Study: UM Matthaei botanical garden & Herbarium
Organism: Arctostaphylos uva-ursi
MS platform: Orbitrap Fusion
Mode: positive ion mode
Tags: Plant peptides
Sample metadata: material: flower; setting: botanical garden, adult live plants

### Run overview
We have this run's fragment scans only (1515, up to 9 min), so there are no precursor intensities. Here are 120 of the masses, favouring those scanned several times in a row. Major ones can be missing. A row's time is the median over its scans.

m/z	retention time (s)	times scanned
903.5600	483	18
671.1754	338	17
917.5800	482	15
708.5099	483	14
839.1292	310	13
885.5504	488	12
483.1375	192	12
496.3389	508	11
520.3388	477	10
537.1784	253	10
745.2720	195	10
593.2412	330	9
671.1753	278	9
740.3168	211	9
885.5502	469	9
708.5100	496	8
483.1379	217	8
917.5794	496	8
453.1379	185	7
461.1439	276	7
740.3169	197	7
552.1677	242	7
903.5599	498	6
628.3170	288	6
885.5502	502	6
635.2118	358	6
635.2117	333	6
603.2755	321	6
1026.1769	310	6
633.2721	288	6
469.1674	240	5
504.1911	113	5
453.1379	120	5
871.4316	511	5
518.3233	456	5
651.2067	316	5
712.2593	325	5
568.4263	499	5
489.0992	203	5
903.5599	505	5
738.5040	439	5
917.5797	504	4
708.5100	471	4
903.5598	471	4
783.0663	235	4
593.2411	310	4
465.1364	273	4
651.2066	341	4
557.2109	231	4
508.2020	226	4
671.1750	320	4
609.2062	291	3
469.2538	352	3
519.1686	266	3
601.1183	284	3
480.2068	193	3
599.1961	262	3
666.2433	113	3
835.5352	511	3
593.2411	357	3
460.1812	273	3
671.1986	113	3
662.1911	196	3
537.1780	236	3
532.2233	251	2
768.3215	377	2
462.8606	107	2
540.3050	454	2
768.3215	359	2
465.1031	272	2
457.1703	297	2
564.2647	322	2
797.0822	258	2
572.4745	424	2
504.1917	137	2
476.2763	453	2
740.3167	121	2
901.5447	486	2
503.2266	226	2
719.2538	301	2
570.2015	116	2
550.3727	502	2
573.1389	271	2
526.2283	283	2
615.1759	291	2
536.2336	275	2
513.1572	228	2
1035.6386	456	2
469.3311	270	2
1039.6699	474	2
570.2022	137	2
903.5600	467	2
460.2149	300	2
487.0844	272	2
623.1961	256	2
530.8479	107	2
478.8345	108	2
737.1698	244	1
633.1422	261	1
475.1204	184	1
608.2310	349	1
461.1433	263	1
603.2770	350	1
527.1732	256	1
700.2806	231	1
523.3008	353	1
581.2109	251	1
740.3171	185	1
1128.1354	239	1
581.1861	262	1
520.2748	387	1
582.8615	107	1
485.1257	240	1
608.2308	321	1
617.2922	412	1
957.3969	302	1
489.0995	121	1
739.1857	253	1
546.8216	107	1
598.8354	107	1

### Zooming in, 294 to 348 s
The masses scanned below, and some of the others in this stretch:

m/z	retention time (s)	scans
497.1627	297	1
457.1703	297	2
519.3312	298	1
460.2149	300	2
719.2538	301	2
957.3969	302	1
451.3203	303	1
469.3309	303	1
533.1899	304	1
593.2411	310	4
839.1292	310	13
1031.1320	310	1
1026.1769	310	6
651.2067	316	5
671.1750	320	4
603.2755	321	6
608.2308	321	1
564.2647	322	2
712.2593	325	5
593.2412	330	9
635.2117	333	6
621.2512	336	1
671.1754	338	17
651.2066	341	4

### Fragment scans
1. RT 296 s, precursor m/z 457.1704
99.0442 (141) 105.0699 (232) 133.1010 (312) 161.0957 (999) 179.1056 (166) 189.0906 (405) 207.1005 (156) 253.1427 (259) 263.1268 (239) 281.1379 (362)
Ion formula C21H29O11+; adduct and structure open.
Assigned peaks: 99.0442 = C5H7O2+; 105.0699 = C8H9+; 133.1010 = C10H13+; 161.0957 = C11H13O+; 189.0906 = C12H13O2+; 253.1427 = C14H21O4+; 263.1268 = C15H19O4+; 281.1379 = C15H21O5+

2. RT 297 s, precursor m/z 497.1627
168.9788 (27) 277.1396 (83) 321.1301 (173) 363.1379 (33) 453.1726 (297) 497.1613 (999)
Ion formula probably C21H30NaO12+.
Assigned peaks: 321.1301 = C15H22NaO6+; 453.1726 = C20H30NaO10+ (CO2 lost); 497.1613 = C21H30NaO12+ precursor

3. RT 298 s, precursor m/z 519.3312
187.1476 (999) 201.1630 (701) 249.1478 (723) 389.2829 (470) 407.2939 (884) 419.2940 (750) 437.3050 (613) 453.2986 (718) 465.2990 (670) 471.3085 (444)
C30H47O7+; most likely C30H46O7 as [M+H]+. No structure assigned.
Assigned peaks: 187.1476 = C14H19+; 201.1630 = C15H21+; 249.1478 = C15H21O3+; 389.2829 = C28H37O+; 407.2939 = C28H39O2+; 419.2940 = C29H39O2+; 437.3050 = C29H41O3+; 453.2986 = C29H41O4+; 465.2990 = C30H41O4+ (3 H2O lost); 471.3085 = C29H43O5+ (CH4O2 lost)

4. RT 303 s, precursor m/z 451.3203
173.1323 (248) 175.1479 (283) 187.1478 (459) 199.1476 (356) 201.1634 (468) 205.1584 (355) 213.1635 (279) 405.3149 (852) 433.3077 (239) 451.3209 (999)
Ion formula C30H43O3+; adduct and structure open. Class: Prenol lipids.
Assigned peaks: 173.1323 = C13H17+; 175.1479 = C13H19+; 187.1478 = C14H19+; 199.1476 = C15H19+; 201.1634 = C15H21+; 205.1584 = C14H21O+; 213.1635 = C16H21+; 405.3149 = C29H41O+ (CH2O2 lost); 451.3209 = C30H43O3+ precursor

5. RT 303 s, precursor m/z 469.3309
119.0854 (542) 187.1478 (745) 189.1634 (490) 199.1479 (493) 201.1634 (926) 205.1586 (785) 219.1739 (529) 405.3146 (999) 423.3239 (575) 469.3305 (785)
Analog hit: a known compound | C=C(C)C1CCC2(C(=O)O)CCC3(C)C(CCC4C5(C)CCC(=O)C(C)(C)C5C(O)CC43C)C12 | [M+H]+ | delta -2.0157 | -H2. Ion C30H45O4+, neutral C30H44O4. Reads as two fewer hydrogens (one more ring or double bond). The link is tentative.
Assigned peaks: 119.0854 = C9H11+; 187.1478 = C14H19+; 189.1634 = C14H21+; 199.1479 = C15H19+; 201.1634 = C15H21+; 205.1586 = C14H21O+; 219.1739 = C15H23O+; 405.3146 = C29H41O+ (CH2O2 + H2O lost); 469.3305 = C30H45O4+ precursor

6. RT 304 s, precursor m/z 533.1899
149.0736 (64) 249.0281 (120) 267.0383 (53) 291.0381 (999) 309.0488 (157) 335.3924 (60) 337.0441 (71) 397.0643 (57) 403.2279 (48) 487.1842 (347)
Precursor loses CH2O2 to 487.1842. Ranked ion formulas (unconfirmed): C22H34N2O11P+, score 0.13.

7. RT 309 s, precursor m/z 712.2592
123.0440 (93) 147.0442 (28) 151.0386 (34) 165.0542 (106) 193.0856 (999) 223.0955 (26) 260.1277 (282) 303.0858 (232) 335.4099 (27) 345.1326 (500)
Ion formula probably C34H43NNaO14+. Another ion of the same compound would help confirm this.
Assigned peaks: 123.0440 = C7H7O2+; 165.0542 = C9H9O3+; 193.0856 = C11H13O3+; 260.1277 = C15H18NO3+; 303.0858 = C16H15O6+

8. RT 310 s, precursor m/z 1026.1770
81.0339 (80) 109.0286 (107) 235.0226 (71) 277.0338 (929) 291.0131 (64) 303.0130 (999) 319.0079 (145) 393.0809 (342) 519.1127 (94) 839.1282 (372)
Ion formula probably C45H40NO27+. Class: Tannins.
Assigned peaks: 81.0339 = C5H5O+; 109.0286 = C6H5O2+; 277.0338 = C13H9O7+; 291.0131 = C13H7O8+; 393.0809 = C18H17O10+; 519.1127 = C24H23O13+; 839.1282 = C38H31O22+

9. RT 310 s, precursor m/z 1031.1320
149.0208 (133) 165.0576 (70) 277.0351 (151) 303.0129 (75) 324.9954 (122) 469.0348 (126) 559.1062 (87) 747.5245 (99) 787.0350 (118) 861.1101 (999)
Ion formula probably C45H36NaO27+. Class: Tannins. Another ion of the same compound would help confirm this.
Assigned peaks: 149.0208 = C6H6NaO3+; 277.0351 = C13H9O7+; 861.1101 = C38H30NaO22+

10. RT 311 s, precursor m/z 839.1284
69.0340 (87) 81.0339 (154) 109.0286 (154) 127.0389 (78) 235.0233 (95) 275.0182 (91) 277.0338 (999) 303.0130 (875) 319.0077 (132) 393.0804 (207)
Ion formula C38H31O22+; adduct and structure open. Class: Tannins.
Assigned peaks: 69.0340 = C4H5O+; 81.0339 = C5H5O+; 109.0286 = C6H5O2+; 127.0389 = C6H7O3+; 235.0233 = C11H7O6+; 275.0182 = C13H7O7+; 277.0338 = C13H9O7+; 393.0804 = C18H17O10+

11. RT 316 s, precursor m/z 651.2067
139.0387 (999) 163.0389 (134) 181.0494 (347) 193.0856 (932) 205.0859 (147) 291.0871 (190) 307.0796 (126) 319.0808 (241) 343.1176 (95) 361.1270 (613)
C34H35O13+; most likely C34H34O13 as [M+H]+. No structure assigned. Class: Flavonoids.
Assigned peaks: 139.0387 = C7H7O3+; 163.0389 = C9H7O3+; 181.0494 = C9H9O4+; 193.0856 = C11H13O3+; 205.0859 = C12H13O3+; 291.0871 = C15H15O6+; 319.0808 = C16H15O7+; 343.1176 = C19H19O6+; 361.1270 = C19H21O7+

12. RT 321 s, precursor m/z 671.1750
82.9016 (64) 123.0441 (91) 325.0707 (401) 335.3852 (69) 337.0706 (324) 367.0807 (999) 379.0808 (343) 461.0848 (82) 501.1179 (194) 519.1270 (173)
Ion formula probably C36H31O13+.
Assigned peaks: 123.0441 = C7H7O2+; 325.0707 = C18H13O6+; 337.0706 = C19H13O6+; 367.0807 = C20H15O7+; 379.0808 = C21H15O7+; 461.0848 = C25H17O9+; 501.1179 = C28H21O9+; 519.1270 = C28H23O10+

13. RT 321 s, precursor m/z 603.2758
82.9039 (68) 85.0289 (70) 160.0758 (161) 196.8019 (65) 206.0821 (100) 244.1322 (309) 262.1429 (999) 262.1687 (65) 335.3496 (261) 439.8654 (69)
Small ions: 85.0289 C4H5O2+.

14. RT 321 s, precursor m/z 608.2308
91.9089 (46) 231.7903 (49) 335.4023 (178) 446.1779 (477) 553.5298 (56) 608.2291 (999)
Ion formula probably C27H39NNaO13+. Another ion of the same compound would help confirm this.
Assigned peaks: 446.1779 = C21H29NNaO8+; 608.2291 = C27H39NNaO13+ precursor

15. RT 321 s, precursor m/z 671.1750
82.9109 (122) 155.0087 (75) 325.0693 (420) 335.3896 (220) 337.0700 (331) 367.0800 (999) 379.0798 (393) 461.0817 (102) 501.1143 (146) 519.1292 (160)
Ion formula probably C36H31O13+.
Assigned peaks: 325.0693 = C18H13O6+; 337.0700 = C19H13O6+; 367.0800 = C20H15O7+; 379.0798 = C21H15O7+; 519.1292 = C28H23O10+

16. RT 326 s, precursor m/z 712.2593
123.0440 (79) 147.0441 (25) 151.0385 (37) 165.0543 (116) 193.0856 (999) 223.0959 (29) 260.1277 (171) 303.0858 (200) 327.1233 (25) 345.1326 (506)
Ranked ion formulas (unconfirmed): C36H42NO14+, score 0.47.

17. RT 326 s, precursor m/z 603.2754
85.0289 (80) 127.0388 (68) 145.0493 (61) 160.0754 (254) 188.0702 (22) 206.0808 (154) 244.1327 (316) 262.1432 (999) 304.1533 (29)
Small ions: 85.0289 C4H5O2+. Ranked ion formulas (unconfirmed): C27H43N2O13+, score 0.22.

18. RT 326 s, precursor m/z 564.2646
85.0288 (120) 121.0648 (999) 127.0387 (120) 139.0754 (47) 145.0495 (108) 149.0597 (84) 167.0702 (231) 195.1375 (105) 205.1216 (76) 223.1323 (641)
C25H42NO13+; most likely C25H38O13 as [M+NH4]+. No structure assigned.
Assigned peaks: 85.0288 = C4H5O2+; 121.0648 = C8H9O+; 127.0387 = C6H7O3+; 139.0754 = C8H11O2+; 145.0495 = C6H9O4+; 149.0597 = C9H9O2+; 167.0702 = C9H11O3+; 195.1375 = C12H19O2+; 205.1216 = C13H17O2+; 223.1323 = C13H19O3+

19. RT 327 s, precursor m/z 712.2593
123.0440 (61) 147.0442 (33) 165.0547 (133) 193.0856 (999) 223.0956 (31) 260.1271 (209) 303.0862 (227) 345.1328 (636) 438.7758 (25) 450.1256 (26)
Ion formula probably C34H43NNaO14+. Another ion of the same compound would help confirm this.
Assigned peaks: 123.0440 = C7H7O2+; 165.0547 = C9H9O3+; 193.0856 = C11H13O3+; 303.0862 = C16H15O6+

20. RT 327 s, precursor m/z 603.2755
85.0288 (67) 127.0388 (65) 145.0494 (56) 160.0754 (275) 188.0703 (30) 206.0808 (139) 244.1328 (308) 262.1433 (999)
Small ions: 85.0288 C4H5O2+. Ranked ion formulas (unconfirmed): C27H43N2O13+, score 0.21.

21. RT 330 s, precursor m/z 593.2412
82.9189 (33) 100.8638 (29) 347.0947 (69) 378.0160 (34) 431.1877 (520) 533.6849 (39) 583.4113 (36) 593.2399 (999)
Precursor loses C6H10O5 to 431.1877. Ranked ion formulas (unconfirmed): C21H41N2O17+, score 0.15.

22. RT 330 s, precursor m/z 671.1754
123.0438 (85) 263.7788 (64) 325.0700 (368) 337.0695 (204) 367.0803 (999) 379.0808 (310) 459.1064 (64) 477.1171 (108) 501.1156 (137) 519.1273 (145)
Ion formula probably C36H31O13+.
Assigned peaks: 123.0438 = C7H7O2+; 325.0700 = C18H13O6+; 337.0695 = C19H13O6+; 367.0803 = C20H15O7+; 379.0808 = C21H15O7+; 459.1064 = C26H19O8+; 477.1171 = C26H21O9+; 519.1273 = C28H23O10+

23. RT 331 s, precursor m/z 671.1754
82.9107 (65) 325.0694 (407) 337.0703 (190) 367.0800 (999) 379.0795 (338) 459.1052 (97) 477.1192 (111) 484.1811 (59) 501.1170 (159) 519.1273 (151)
Ion formula probably C36H31O13+.
Assigned peaks: 325.0694 = C18H13O6+; 337.0703 = C19H13O6+; 367.0800 = C20H15O7+; 477.1192 = C26H21O9+; 501.1170 = C28H21O9+; 519.1273 = C28H23O10+

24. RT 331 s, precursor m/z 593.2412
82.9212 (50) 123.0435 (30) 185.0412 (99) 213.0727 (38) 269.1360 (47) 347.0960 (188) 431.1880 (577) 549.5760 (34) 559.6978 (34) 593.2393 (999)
Precursor loses C6H10O5 to 431.1880. Ranked ion formulas (unconfirmed): C30H41O10S+, score 0.18.

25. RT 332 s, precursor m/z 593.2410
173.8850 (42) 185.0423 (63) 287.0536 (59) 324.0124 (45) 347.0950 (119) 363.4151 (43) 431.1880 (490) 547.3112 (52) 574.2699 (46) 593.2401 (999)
Precursor loses C6H10O5 to 431.1880. Ranked ion formulas (unconfirmed): C30H41O10S+, score 0.08.

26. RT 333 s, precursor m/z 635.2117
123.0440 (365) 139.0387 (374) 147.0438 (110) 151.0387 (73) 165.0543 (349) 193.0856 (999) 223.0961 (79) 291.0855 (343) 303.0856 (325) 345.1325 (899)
C34H35O12+; most likely C34H34O12 as [M+H]+. No structure assigned. Class: Flavonoids.
Assigned peaks: 123.0440 = C7H7O2+; 139.0387 = C7H7O3+; 147.0438 = C9H7O2+; 151.0387 = C8H7O3+; 165.0543 = C9H9O3+; 193.0856 = C11H13O3+; 223.0961 = C12H15O4+; 291.0855 = C15H15O6+; 303.0856 = C16H15O6+; 345.1325 = C19H21O6+

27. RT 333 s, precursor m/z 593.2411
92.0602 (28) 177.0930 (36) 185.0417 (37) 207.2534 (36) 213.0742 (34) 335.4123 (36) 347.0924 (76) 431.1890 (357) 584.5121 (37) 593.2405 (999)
Precursor loses C6H10O5 to 431.1890. Ranked ion formulas (unconfirmed): C28H44NaO8P2+, score 0.59. Top candidate: [M+Na]+ of C28H44O8P2. If C28H44NaO8P2+: peaks explained: 347.0924 C16H22NaO3P2+, 213.0742 C8H14NaO5+, 185.0417 C6H10NaO5+.

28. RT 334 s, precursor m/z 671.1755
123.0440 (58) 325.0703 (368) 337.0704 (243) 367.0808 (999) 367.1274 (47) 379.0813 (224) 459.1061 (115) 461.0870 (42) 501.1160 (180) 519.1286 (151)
Ion formula probably C36H31O13+.
Assigned peaks: 123.0440 = C7H7O2+; 325.0703 = C18H13O6+; 337.0704 = C19H13O6+; 367.0808 = C20H15O7+; 379.0813 = C21H15O7+; 459.1061 = C26H19O8+; 461.0870 = C25H17O9+; 501.1160 = C28H21O9+; 519.1286 = C28H23O10+

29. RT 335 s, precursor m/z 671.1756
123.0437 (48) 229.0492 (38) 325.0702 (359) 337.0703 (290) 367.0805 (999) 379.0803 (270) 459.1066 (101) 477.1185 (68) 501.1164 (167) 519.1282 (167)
Ion formula probably C36H31O13+.
Assigned peaks: 123.0437 = C7H7O2+; 325.0702 = C18H13O6+; 337.0703 = C19H13O6+; 367.0805 = C20H15O7+; 379.0803 = C21H15O7+; 459.1066 = C26H19O8+; 477.1185 = C26H21O9+; 501.1164 = C28H21O9+; 519.1282 = C28H23O10+

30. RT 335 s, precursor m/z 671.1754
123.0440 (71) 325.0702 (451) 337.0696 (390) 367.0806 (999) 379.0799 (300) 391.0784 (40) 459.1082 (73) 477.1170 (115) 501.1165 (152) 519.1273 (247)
Ion formula probably C36H31O13+.
Assigned peaks: 123.0440 = C7H7O2+; 325.0702 = C18H13O6+; 337.0696 = C19H13O6+; 367.0806 = C20H15O7+; 379.0799 = C21H15O7+; 459.1082 = C26H19O8+; 477.1170 = C26H21O9+; 501.1165 = C28H21O9+; 519.1273 = C28H23O10+

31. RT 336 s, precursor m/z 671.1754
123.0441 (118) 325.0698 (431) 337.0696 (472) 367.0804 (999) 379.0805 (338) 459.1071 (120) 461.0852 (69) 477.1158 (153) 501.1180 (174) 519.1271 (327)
Ion formula probably C36H31O13+.
Assigned peaks: 123.0441 = C7H7O2+; 325.0698 = C18H13O6+; 337.0696 = C19H13O6+; 367.0804 = C20H15O7+; 379.0805 = C21H15O7+; 459.1071 = C26H19O8+; 461.0852 = C25H17O9+; 501.1180 = C28H21O9+; 519.1271 = C28H23O10+

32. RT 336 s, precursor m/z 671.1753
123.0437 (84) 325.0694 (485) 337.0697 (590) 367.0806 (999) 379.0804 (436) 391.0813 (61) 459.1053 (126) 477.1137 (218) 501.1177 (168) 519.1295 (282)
Ion formula probably C36H31O13+.
Assigned peaks: 123.0437 = C7H7O2+; 325.0694 = C18H13O6+; 337.0697 = C19H13O6+; 367.0806 = C20H15O7+; 379.0804 = C21H15O7+; 391.0813 = C22H15O7+; 477.1137 = C33H17O4+; 501.1177 = C28H21O9+; 519.1295 = C28H23O10+

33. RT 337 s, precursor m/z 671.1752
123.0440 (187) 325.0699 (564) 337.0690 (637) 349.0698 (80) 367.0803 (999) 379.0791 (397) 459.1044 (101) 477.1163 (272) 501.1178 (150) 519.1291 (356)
Ion formula probably C36H31O13+.
Assigned peaks: 123.0440 = C7H7O2+; 325.0699 = C18H13O6+; 349.0698 = C20H13O6+; 367.0803 = C20H15O7+; 477.1163 = C26H21O9+; 501.1178 = C28H21O9+; 519.1291 = C28H23O10+

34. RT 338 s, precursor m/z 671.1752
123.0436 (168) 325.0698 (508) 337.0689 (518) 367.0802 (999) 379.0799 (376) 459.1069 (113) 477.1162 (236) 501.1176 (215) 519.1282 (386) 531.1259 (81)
Ion formula probably C36H31O13+.
Assigned peaks: 123.0436 = C7H7O2+; 325.0698 = C18H13O6+; 367.0802 = C20H15O7+; 379.0799 = C21H15O7+; 459.1069 = C26H19O8+; 477.1162 = C26H21O9+; 501.1176 = C28H21O9+; 519.1282 = C28H23O10+

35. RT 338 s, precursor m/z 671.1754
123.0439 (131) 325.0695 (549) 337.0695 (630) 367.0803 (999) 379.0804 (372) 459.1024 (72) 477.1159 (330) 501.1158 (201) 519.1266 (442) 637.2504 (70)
Ion formula probably C36H31O13+.
Assigned peaks: 123.0439 = C7H7O2+; 325.0695 = C18H13O6+; 337.0695 = C19H13O6+; 367.0803 = C20H15O7+; 379.0804 = C21H15O7+; 519.1266 = C28H23O10+

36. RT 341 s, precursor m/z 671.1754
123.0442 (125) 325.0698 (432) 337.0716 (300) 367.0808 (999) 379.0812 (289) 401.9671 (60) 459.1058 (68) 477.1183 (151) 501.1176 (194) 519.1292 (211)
Ion formula probably C36H31O13+.
Assigned peaks: 123.0442 = C7H7O2+; 325.0698 = C18H13O6+; 337.0716 = C19H13O6+; 367.0808 = C20H15O7+; 379.0812 = C21H15O7+; 459.1058 = C26H19O8+; 477.1183 = C26H21O9+; 501.1176 = C28H21O9+; 519.1292 = C28H23O10+

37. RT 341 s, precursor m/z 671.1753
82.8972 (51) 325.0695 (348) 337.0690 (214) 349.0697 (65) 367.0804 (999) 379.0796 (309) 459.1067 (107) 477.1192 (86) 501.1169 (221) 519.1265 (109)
Ion formula probably C36H31O13+.
Assigned peaks: 325.0695 = C18H13O6+; 349.0697 = C20H13O6+; 367.0804 = C20H15O7+; 459.1067 = C26H19O8+; 477.1192 = C26H21O9+; 501.1169 = C28H21O9+; 519.1265 = C28H23O10+

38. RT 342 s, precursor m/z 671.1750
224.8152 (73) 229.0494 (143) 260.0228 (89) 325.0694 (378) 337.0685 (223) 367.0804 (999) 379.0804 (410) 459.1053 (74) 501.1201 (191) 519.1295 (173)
Ion formula probably C36H31O13+.
Assigned peaks: 229.0494 = C13H9O4+; 325.0694 = C18H13O6+; 367.0804 = C20H15O7+; 379.0804 = C21H15O7+; 501.1201 = C28H21O9+; 519.1295 = C28H23O10+

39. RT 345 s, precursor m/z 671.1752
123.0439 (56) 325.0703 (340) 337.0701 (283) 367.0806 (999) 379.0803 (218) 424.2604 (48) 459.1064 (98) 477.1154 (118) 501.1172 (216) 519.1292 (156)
Ion formula probably C36H31O13+.
Assigned peaks: 123.0439 = C7H7O2+; 325.0703 = C18H13O6+; 337.0701 = C19H13O6+; 367.0806 = C20H15O7+; 379.0803 = C21H15O7+; 459.1064 = C26H19O8+; 501.1172 = C28H21O9+; 519.1292 = C28H23O10+

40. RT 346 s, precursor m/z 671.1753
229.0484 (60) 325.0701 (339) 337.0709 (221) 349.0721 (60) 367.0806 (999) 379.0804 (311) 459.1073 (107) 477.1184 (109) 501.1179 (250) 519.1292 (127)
Ion formula probably C36H31O13+.
Assigned peaks: 325.0701 = C18H13O6+; 337.0709 = C19H13O6+; 349.0721 = C20H13O6+; 367.0806 = C20H15O7+; 379.0804 = C21H15O7+; 459.1073 = C26H19O8+; 477.1184 = C26H21O9+; 501.1179 = C28H21O9+; 519.1292 = C28H23O10+

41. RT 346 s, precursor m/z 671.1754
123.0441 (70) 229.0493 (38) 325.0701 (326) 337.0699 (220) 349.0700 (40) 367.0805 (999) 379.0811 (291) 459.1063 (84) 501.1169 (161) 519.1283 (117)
Ion formula probably C36H31O13+.
Assigned peaks: 123.0441 = C7H7O2+; 325.0701 = C18H13O6+; 337.0699 = C19H13O6+; 349.0700 = C20H13O6+; 367.0805 = C20H15O7+; 379.0811 = C21H15O7+; 459.1063 = C26H19O8+; 501.1169 = C28H21O9+; 519.1283 = C28H23O10+

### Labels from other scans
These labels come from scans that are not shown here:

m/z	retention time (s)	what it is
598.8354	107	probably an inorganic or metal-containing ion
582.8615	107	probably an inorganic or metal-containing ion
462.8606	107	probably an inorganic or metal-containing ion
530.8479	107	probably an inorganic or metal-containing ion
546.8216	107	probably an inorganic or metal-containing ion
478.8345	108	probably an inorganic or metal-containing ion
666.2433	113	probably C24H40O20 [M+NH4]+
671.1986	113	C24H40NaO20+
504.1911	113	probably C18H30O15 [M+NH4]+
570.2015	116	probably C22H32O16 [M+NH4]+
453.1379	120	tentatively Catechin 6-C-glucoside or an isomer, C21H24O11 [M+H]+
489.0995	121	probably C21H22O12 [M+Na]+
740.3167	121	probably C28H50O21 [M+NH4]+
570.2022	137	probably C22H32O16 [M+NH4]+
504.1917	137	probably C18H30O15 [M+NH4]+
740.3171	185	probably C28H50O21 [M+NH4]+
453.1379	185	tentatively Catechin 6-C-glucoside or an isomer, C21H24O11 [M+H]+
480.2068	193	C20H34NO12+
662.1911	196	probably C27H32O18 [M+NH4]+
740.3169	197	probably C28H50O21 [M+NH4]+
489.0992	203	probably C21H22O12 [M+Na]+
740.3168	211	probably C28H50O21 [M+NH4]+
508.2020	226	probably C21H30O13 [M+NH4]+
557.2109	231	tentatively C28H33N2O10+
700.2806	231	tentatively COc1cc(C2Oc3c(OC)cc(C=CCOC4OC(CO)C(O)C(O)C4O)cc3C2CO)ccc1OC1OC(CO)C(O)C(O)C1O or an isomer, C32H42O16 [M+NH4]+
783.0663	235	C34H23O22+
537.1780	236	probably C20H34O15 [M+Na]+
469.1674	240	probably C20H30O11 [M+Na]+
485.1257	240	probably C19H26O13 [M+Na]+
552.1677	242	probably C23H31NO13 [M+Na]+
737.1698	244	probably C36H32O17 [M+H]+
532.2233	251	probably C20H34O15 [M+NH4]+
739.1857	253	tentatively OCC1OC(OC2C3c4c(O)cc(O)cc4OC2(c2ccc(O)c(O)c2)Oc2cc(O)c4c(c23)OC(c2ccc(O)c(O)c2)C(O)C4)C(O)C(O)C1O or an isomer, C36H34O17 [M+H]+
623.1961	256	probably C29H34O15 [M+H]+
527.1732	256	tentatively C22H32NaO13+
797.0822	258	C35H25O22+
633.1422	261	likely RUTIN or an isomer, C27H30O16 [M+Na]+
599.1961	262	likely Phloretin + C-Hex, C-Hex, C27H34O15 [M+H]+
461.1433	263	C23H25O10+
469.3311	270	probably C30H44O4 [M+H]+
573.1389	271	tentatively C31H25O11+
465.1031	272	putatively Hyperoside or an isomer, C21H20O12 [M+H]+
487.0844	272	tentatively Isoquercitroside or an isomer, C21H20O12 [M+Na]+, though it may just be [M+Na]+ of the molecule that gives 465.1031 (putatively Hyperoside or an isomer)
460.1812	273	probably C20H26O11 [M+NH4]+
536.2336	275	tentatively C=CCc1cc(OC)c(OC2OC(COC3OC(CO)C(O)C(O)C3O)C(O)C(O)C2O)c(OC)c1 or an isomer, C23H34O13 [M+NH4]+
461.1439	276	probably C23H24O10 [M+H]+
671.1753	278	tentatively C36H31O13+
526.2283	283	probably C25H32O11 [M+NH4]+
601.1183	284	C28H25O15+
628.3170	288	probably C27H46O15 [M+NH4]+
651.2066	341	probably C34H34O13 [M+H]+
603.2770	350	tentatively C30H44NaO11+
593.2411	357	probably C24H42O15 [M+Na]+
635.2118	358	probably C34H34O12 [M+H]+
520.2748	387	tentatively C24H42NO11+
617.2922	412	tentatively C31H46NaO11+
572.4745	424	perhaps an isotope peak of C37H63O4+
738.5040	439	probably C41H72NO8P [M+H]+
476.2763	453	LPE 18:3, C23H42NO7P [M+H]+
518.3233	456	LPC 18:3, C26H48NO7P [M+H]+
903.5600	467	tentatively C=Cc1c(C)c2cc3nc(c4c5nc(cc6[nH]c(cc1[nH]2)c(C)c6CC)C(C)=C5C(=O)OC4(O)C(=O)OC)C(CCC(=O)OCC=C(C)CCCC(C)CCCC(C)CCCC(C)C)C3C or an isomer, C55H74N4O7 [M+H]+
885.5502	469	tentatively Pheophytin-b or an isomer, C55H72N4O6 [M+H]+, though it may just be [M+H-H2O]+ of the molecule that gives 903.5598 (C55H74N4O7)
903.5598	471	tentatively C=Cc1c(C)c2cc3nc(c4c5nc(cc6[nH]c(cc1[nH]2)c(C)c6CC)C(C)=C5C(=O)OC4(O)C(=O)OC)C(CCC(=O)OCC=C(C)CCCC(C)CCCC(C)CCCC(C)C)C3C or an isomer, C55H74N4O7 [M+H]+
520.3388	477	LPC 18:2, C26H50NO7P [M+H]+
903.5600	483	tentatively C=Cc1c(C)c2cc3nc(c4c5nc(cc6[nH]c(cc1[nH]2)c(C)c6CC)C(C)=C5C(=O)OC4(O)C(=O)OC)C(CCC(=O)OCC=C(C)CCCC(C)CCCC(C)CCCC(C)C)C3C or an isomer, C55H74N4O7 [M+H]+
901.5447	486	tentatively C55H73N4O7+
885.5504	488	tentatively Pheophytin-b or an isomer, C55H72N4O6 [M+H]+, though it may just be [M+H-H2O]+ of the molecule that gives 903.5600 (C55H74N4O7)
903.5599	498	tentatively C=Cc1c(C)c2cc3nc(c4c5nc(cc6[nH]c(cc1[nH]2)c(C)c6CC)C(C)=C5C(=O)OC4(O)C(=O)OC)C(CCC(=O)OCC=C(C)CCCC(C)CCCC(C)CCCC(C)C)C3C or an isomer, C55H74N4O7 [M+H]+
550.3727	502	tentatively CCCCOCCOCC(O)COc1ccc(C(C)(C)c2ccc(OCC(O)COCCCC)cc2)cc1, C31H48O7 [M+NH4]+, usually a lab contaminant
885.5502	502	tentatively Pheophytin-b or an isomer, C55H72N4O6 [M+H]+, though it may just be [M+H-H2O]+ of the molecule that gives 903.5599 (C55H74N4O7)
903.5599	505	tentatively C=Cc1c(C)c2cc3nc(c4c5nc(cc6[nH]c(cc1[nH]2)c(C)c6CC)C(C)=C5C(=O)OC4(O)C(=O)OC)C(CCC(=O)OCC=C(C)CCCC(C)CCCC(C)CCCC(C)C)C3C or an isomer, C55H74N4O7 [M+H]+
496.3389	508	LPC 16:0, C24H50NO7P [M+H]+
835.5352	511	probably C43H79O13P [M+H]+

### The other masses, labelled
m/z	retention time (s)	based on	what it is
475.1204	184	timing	probably [M+Na]+ of the molecule that gives 453.1379 (tentatively Catechin 6-C-glucoside or an isomer)
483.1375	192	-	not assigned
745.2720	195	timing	probably [M+Na]+ of the molecule that gives 740.3169 (C28H50O21)
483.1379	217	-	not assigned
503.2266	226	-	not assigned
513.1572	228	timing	probably [M+Na]+ of the molecule that gives 508.2020 (C21H30O13)
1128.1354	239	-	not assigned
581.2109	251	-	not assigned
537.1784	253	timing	probably [M+Na]+ of the molecule that gives 532.2233 (C20H34O15)
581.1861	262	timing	probably [M+H-H2O]+ of the molecule that gives 599.1961 (likely Phloretin + C-Hex, C-Hex)
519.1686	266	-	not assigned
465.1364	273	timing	probably [M+Na]+ of the molecule that gives 460.1812 (C20H26O11)
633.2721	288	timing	probably [M+Na]+ of the molecule that gives 628.3170 (C27H46O15)
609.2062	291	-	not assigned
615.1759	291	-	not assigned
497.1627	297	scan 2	tentatively C21H30NaO12+
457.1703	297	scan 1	C21H29O11+
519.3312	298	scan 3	probably C30H46O7 [M+H]+
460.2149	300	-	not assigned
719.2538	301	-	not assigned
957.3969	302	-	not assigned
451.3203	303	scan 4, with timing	probably [M+H-H2O]+ of the molecule that gives 469.3309 (C30H44O4)
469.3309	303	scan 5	probably C30H44O4 [M+H]+
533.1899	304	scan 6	not assigned
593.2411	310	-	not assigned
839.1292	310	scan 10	C38H31O22+
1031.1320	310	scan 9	tentatively C45H36NaO27+
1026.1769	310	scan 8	tentatively C45H40NO27+
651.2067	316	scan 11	probably C34H34O13 [M+H]+
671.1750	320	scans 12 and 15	tentatively C36H31O13+
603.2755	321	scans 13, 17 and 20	not assigned
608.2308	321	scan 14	tentatively C27H39NNaO13+
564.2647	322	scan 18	probably C25H38O13 [M+NH4]+
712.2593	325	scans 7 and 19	tentatively C34H43NNaO14+
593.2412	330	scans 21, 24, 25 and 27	not assigned
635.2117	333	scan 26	probably C34H34O12 [M+H]+
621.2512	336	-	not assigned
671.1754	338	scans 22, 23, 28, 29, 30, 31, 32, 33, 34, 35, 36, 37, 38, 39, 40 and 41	tentatively C36H31O13+
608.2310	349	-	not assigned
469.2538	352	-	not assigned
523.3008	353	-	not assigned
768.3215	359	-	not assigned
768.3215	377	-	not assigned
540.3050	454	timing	probably [M+Na]+ of the molecule that gives 518.3233 (LPC 18:3)
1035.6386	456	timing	probably [2M+H]+ of the molecule that gives 518.3233 (LPC 18:3)
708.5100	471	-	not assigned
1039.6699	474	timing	probably [2M+H]+ of the molecule that gives 520.3388 (LPC 18:2)
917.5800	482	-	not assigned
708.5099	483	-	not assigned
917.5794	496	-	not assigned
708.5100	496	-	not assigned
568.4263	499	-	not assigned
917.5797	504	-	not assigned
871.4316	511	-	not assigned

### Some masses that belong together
- At 185 s, 2 masses probably come from one molecule, tentatively Catechin 6-C-glucoside or an isomer (C21H24O11): 453.1379 [M+H]+ and 475.1204 [M+Na]+.
- At 197 s, 2 masses probably come from one molecule, C28H50O21: 740.3169 [M+NH4]+ and 745.2720 [M+Na]+.
- At 226 s, 2 masses probably come from one molecule, C21H30O13: 508.2020 [M+NH4]+ and 513.1572 [M+Na]+.
- At 251 s, 2 masses probably come from one molecule, C20H34O15: 532.2233 [M+NH4]+ and 537.1784 [M+Na]+.
- At 262 s, 2 masses probably come from one molecule, likely Phloretin + C-Hex, C-Hex (C27H34O15): 599.1961 [M+H]+ and 581.1861 [M+H-H2O]+.
- At 273 s, 2 masses probably come from one molecule, C20H26O11: 460.1812 [M+NH4]+ and 465.1364 [M+Na]+.
- At 288 s, 2 masses probably come from one molecule, C27H46O15: 628.3170 [M+NH4]+ and 633.2721 [M+Na]+.
- At 303 s, 2 masses probably come from one molecule, C30H44O4: 469.3309 [M+H]+ and 451.3203 [M+H-H2O]+.
- At 456 s, 3 masses probably come from one molecule, LPC 18:3 (C26H48NO7P): 518.3233 [M+H]+, 540.3050 [M+Na]+ and 1035.6386 [2M+H]+.
- At 477 s, 2 masses probably come from one molecule, LPC 18:2 (C26H50NO7P): 520.3388 [M+H]+ and 1039.6699 [2M+H]+.